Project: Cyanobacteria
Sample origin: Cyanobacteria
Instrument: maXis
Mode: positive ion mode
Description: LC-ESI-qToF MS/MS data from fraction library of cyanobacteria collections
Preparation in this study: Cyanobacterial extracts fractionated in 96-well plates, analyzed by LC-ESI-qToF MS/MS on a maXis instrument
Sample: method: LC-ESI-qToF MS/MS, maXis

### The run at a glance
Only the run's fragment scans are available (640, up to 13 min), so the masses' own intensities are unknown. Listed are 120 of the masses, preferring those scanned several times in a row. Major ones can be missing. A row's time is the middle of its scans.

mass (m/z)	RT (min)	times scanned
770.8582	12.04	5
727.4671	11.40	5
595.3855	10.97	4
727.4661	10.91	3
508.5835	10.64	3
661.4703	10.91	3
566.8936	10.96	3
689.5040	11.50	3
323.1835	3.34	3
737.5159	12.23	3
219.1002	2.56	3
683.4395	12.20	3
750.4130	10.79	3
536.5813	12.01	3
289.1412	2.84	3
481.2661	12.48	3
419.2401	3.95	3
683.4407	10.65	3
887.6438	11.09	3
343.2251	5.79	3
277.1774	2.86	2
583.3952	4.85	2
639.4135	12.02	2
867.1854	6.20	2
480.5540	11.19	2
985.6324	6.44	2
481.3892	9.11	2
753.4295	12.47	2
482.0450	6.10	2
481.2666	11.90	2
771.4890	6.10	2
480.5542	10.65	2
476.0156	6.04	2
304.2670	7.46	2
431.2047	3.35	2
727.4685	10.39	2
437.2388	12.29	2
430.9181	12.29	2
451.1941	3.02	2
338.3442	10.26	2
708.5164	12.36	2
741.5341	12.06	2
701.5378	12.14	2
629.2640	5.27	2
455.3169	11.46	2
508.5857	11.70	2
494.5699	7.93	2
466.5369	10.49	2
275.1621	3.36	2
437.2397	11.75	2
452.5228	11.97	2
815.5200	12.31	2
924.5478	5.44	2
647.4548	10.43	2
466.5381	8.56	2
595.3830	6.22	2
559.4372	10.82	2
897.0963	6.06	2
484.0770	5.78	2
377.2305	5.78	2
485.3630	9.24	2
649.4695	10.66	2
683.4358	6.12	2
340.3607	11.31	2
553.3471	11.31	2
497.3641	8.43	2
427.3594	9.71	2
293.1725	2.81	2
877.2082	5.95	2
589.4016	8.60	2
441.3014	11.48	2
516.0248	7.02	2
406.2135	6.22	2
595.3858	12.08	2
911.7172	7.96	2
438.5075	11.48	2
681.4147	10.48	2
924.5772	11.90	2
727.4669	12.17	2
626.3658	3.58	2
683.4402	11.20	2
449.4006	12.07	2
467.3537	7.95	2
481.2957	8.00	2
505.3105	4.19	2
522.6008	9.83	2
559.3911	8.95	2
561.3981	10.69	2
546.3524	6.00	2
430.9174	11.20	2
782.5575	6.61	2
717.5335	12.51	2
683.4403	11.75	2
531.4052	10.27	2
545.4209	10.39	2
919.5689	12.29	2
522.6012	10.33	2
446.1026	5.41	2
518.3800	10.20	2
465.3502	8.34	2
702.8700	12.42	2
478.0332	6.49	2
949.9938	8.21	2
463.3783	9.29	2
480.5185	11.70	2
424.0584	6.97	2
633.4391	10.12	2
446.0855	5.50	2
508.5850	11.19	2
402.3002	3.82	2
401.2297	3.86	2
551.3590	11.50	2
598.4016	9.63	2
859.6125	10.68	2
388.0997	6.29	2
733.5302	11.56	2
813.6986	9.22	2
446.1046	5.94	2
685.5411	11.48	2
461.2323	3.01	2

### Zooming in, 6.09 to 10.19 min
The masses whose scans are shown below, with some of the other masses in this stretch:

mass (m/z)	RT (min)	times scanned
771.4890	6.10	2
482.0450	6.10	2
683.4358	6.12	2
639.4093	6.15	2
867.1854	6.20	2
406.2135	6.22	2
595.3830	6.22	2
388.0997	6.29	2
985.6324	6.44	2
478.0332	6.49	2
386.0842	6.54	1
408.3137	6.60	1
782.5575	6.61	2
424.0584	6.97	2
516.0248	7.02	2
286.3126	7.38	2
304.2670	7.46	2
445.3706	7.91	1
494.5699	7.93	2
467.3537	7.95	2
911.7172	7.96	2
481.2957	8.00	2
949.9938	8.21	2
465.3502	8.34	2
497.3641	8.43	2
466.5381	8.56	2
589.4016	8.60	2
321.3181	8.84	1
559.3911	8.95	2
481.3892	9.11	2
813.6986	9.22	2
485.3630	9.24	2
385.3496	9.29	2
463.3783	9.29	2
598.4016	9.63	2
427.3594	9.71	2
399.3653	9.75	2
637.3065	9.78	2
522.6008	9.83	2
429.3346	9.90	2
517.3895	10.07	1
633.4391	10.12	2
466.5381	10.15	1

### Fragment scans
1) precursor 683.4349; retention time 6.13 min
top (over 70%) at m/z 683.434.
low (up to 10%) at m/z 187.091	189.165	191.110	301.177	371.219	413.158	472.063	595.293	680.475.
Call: Tentative composition C35H64NaO11+. Another ion of the same compound would help confirm this.

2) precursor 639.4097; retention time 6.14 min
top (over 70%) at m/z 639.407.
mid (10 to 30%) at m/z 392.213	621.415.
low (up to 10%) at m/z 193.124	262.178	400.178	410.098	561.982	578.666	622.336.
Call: Tentative composition C33H60NaO10+. Another ion of the same compound would help confirm this.

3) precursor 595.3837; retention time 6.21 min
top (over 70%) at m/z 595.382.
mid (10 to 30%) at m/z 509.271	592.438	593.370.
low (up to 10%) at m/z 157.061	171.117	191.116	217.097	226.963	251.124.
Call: Tentative composition C31H56NaO9+. Another ion of the same compound would help confirm this.

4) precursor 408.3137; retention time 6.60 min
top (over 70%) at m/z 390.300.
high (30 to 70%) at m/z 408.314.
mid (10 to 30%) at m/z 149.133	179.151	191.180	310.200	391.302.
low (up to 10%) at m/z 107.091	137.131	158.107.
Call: Tentative composition C24H42NO4+. Estimated probability 0.54.
Fragment ions:
m/z 408.314 precursor
m/z 390.300 C24H40NO3+
m/z 310.200 C17H28NO4+
m/z 191.180 C14H23+
m/z 149.133 C11H17+
m/z 137.131 C10H17+

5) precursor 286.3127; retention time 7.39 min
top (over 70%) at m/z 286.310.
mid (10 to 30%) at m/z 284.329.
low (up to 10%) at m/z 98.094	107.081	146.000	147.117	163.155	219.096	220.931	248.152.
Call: Tentative composition C18H40NO+. This scan alone may not settle the call.

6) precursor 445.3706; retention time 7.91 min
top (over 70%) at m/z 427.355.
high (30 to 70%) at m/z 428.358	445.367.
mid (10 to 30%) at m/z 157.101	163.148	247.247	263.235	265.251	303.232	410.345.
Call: Tentative composition C29H49O3+. Estimated probability 0.57.
Fragment ions:
m/z 445.367 precursor
m/z 427.355 C29H47O2+
m/z 303.232 C20H31O2+
m/z 265.251 C18H33O+
m/z 263.235 C18H31O+
m/z 163.148 C12H19+
m/z 157.101 C12H13+

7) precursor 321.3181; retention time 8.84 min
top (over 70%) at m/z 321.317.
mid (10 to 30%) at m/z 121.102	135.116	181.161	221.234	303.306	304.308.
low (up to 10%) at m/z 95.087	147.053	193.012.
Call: Tentative composition C22H41O+.

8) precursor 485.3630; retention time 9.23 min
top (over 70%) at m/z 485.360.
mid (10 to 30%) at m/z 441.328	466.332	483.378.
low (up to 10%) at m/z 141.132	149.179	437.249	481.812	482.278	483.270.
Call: Tentative composition C29H50NaO4+. Another ion of the same compound would help confirm this.

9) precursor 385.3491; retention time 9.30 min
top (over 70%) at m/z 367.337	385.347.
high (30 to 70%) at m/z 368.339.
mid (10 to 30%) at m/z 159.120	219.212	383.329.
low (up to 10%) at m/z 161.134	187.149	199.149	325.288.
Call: Composition C27H45O+; not identified further. Estimated probability 0.96. Class: Steroids and steroid derivatives.
Possible structures (probability):
0.07 7alpha-Hydroxycholesterol, CC(C)CCCC(C)C1CCC2C3C(O)C=C4CC(O)CCC4(C)C3CCC12C as [M+H-H2O]+
0.04 Vitamin D3, C=C1CCC(O)CC1=CC=C1CCCC2(C)C1CCC2C(C)CCCC(C)C as [M+H]+
0.89 none of these
Fragment ions:
m/z 385.347 precursor
m/z 367.337 C27H43+
m/z 325.288 C24H37+
m/z 219.212 C16H27+
m/z 199.149 C15H19+
m/z 187.149 C14H19+
m/z 161.134 C12H17+

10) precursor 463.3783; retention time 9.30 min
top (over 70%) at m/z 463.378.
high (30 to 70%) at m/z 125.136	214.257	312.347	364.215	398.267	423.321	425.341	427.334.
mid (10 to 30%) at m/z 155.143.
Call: Tentative composition C29H51O4+. This scan alone may not settle the call. Some main peaks are unassigned, so the spectrum may be mixed.

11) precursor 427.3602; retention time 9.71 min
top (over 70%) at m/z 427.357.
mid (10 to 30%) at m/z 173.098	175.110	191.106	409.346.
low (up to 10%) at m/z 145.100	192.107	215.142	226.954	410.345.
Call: C29H47O2+; most likely C29H46O2 as [M+H]+. No structure assigned. Estimated probability 0.92. Class: Steroids and steroid derivatives.
Possible structures for C29H46O2 [M+H]+ (probability):
0.31 CCC(CCC(C)C1CCC2C3=C(CCC21C)C1(C)CCC(O)CC1=CC3=O)C(C)C
0.69 none of these
Fragment ions:
m/z 427.357 precursor
m/z 409.346 C29H45O+
m/z 215.142 C15H19O+
m/z 191.106 C12H15O2+
m/z 175.110 C12H15O+
m/z 173.098 C12H13O+
m/z 145.100 C11H13+

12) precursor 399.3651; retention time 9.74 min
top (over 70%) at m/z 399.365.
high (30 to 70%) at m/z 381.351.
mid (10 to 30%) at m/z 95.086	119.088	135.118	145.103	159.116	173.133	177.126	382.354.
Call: Tentative composition C28H47O+. Estimated probability 0.85. Class: Steroids and steroid derivatives.
Possible structures for C28H46O [M+H]+ (probability):
0.21 Dihydrotachysterol, CC1CCC(O)CC1=CC=C1CCCC2(C)C1CCC2C(C)C=CC(C)C(C)C
0.07 campesta-7,22E-dien-3beta-ol, CC(C)C(C)C=CC(C)C1CCC2C3=CCC4CC(O)CCC4(C)C3CCC21C
0.05 Brassicasterol, CC(C)C(C)C=CC(C)C1CCC2C3CC=C4CC(O)CCC4(C)C3CCC12C
0.04 ergosta-5,7-dien-3betabeta-ol, CC(C)C(C)CCC(C)C1CCC2C3=CC=C4CC(O)CCC4(C)C3CCC21C
0.63 none of these
Fragment ions:
m/z 399.365 precursor
m/z 381.351 C28H45+
m/z 177.126 C12H17O+
m/z 173.133 C13H17+
m/z 159.116 C12H15+
m/z 145.103 C11H13+
m/z 135.118 C10H15+
m/z 95.086 C7H11+

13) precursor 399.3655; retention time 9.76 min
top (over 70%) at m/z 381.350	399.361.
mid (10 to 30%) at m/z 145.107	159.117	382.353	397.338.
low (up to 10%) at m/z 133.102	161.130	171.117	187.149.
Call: Tentative composition C28H47O+. Estimated probability 0.66.
Possible structures for C28H46O [M+H]+ (probability):
0.23 episterol, C=C(CCC(C)C1CCC2C3=CCC4CC(O)CCC4(C)C3CCC21C)C(C)C
0.06 fecosterol, C=C(CCC(C)C1CCC2C3=C(CCC21C)C1(C)CCC(O)CC1CC3)C(C)C
0.05 22-Dihydroergocalciferol, C=C1CCC(O)CC1=CC=C1CCCC2(C)C1CCC2C(C)CCC(C)C(C)C
0.66 none of these
Fragment ions:
m/z 399.361 precursor
m/z 381.350 C28H45+
m/z 187.149 C14H19+
m/z 171.117 C13H15+
m/z 159.117 C12H15+
m/z 133.102 C10H13+

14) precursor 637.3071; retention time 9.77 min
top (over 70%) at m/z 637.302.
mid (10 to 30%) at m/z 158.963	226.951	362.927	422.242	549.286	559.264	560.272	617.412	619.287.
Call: Tentative composition C37H41N4O6+. This scan alone may not settle the call. Estimated probability 0.50.
Possible structures for C37H40N4O6 [M+H]+ (probability):
0.15 C=Cc1c(C)c2cc3[nH]c(cc4nc(c(CC(=O)OC)c5nc(cc1[nH]2)C(C)=C5C(=O)OC)C(CCC(=O)OC)C4C)c(C)c3C=C
0.85 none of these
Fragment ions:
m/z 637.302 precursor
m/z 619.287 C37H39N4O5+
m/z 560.272 C32H38N3O6+
m/z 549.286 C34H37N4O3+
m/z 422.242 C25H32N3O3+

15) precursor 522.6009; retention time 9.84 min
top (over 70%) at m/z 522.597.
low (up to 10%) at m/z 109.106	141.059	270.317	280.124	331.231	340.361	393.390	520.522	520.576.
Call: Tentative composition C36H76N+. This scan alone may not settle the call.

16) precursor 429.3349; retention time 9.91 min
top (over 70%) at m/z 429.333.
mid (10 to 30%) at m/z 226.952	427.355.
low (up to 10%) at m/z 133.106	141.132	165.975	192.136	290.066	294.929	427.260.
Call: Tentative composition C28H45O3+. This scan alone may not settle the call.

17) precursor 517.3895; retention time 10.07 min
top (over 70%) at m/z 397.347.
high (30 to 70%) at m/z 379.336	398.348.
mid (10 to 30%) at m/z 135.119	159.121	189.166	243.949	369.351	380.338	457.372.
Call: Tentative composition C32H53O5+. Some main peaks are unassigned, so the spectrum may be mixed.

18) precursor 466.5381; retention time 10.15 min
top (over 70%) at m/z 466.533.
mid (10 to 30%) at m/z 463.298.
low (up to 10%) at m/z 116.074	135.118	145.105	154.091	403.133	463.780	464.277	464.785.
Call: Tentative composition C32H68N+. This scan alone may not settle the call.

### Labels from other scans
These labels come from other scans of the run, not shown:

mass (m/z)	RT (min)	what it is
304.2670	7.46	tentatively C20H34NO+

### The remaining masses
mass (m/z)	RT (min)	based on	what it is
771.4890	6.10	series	probably an ethoxylated polymer, in a series with steps of C2H4O
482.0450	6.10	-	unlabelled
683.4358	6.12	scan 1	tentatively C35H64NaO11+, in a PEG-type series, so probably a contaminant
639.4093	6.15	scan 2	tentatively C33H60NaO10+, in a PEG-type series, so probably a contaminant
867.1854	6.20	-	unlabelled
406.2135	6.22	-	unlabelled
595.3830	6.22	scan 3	tentatively C31H56NaO9+, in a PEG-type series, so probably a contaminant
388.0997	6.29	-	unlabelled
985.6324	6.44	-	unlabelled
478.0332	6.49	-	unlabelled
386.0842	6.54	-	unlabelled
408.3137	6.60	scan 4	tentatively C24H42NO4+
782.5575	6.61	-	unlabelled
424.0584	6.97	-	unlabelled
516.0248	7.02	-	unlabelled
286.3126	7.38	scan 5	tentatively C18H40NO+
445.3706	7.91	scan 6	tentatively C29H49O3+
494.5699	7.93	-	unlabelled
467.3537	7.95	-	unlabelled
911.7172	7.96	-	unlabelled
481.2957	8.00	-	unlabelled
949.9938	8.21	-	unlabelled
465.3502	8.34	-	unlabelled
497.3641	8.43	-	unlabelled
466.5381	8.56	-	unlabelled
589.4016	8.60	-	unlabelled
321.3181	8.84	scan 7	tentatively C22H41O+
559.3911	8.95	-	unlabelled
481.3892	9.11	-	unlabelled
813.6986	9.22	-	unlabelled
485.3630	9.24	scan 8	tentatively C29H50NaO4+
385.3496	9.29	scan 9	C27H45O+
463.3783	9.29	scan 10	tentatively C29H51O4+ (the spectrum may be mixed)
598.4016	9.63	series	probably an ethoxylated polymer, in a series with steps of C2H4O
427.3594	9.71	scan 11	probably C29H46O2 [M+H]+
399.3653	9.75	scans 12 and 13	tentatively C28H47O+
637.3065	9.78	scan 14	tentatively C37H41N4O6+
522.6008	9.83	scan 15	tentatively C36H76N+
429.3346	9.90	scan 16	tentatively C28H45O3+
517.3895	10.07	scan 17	tentatively C32H53O5+ (the spectrum may be mixed)
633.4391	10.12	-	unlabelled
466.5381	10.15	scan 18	tentatively C32H68N+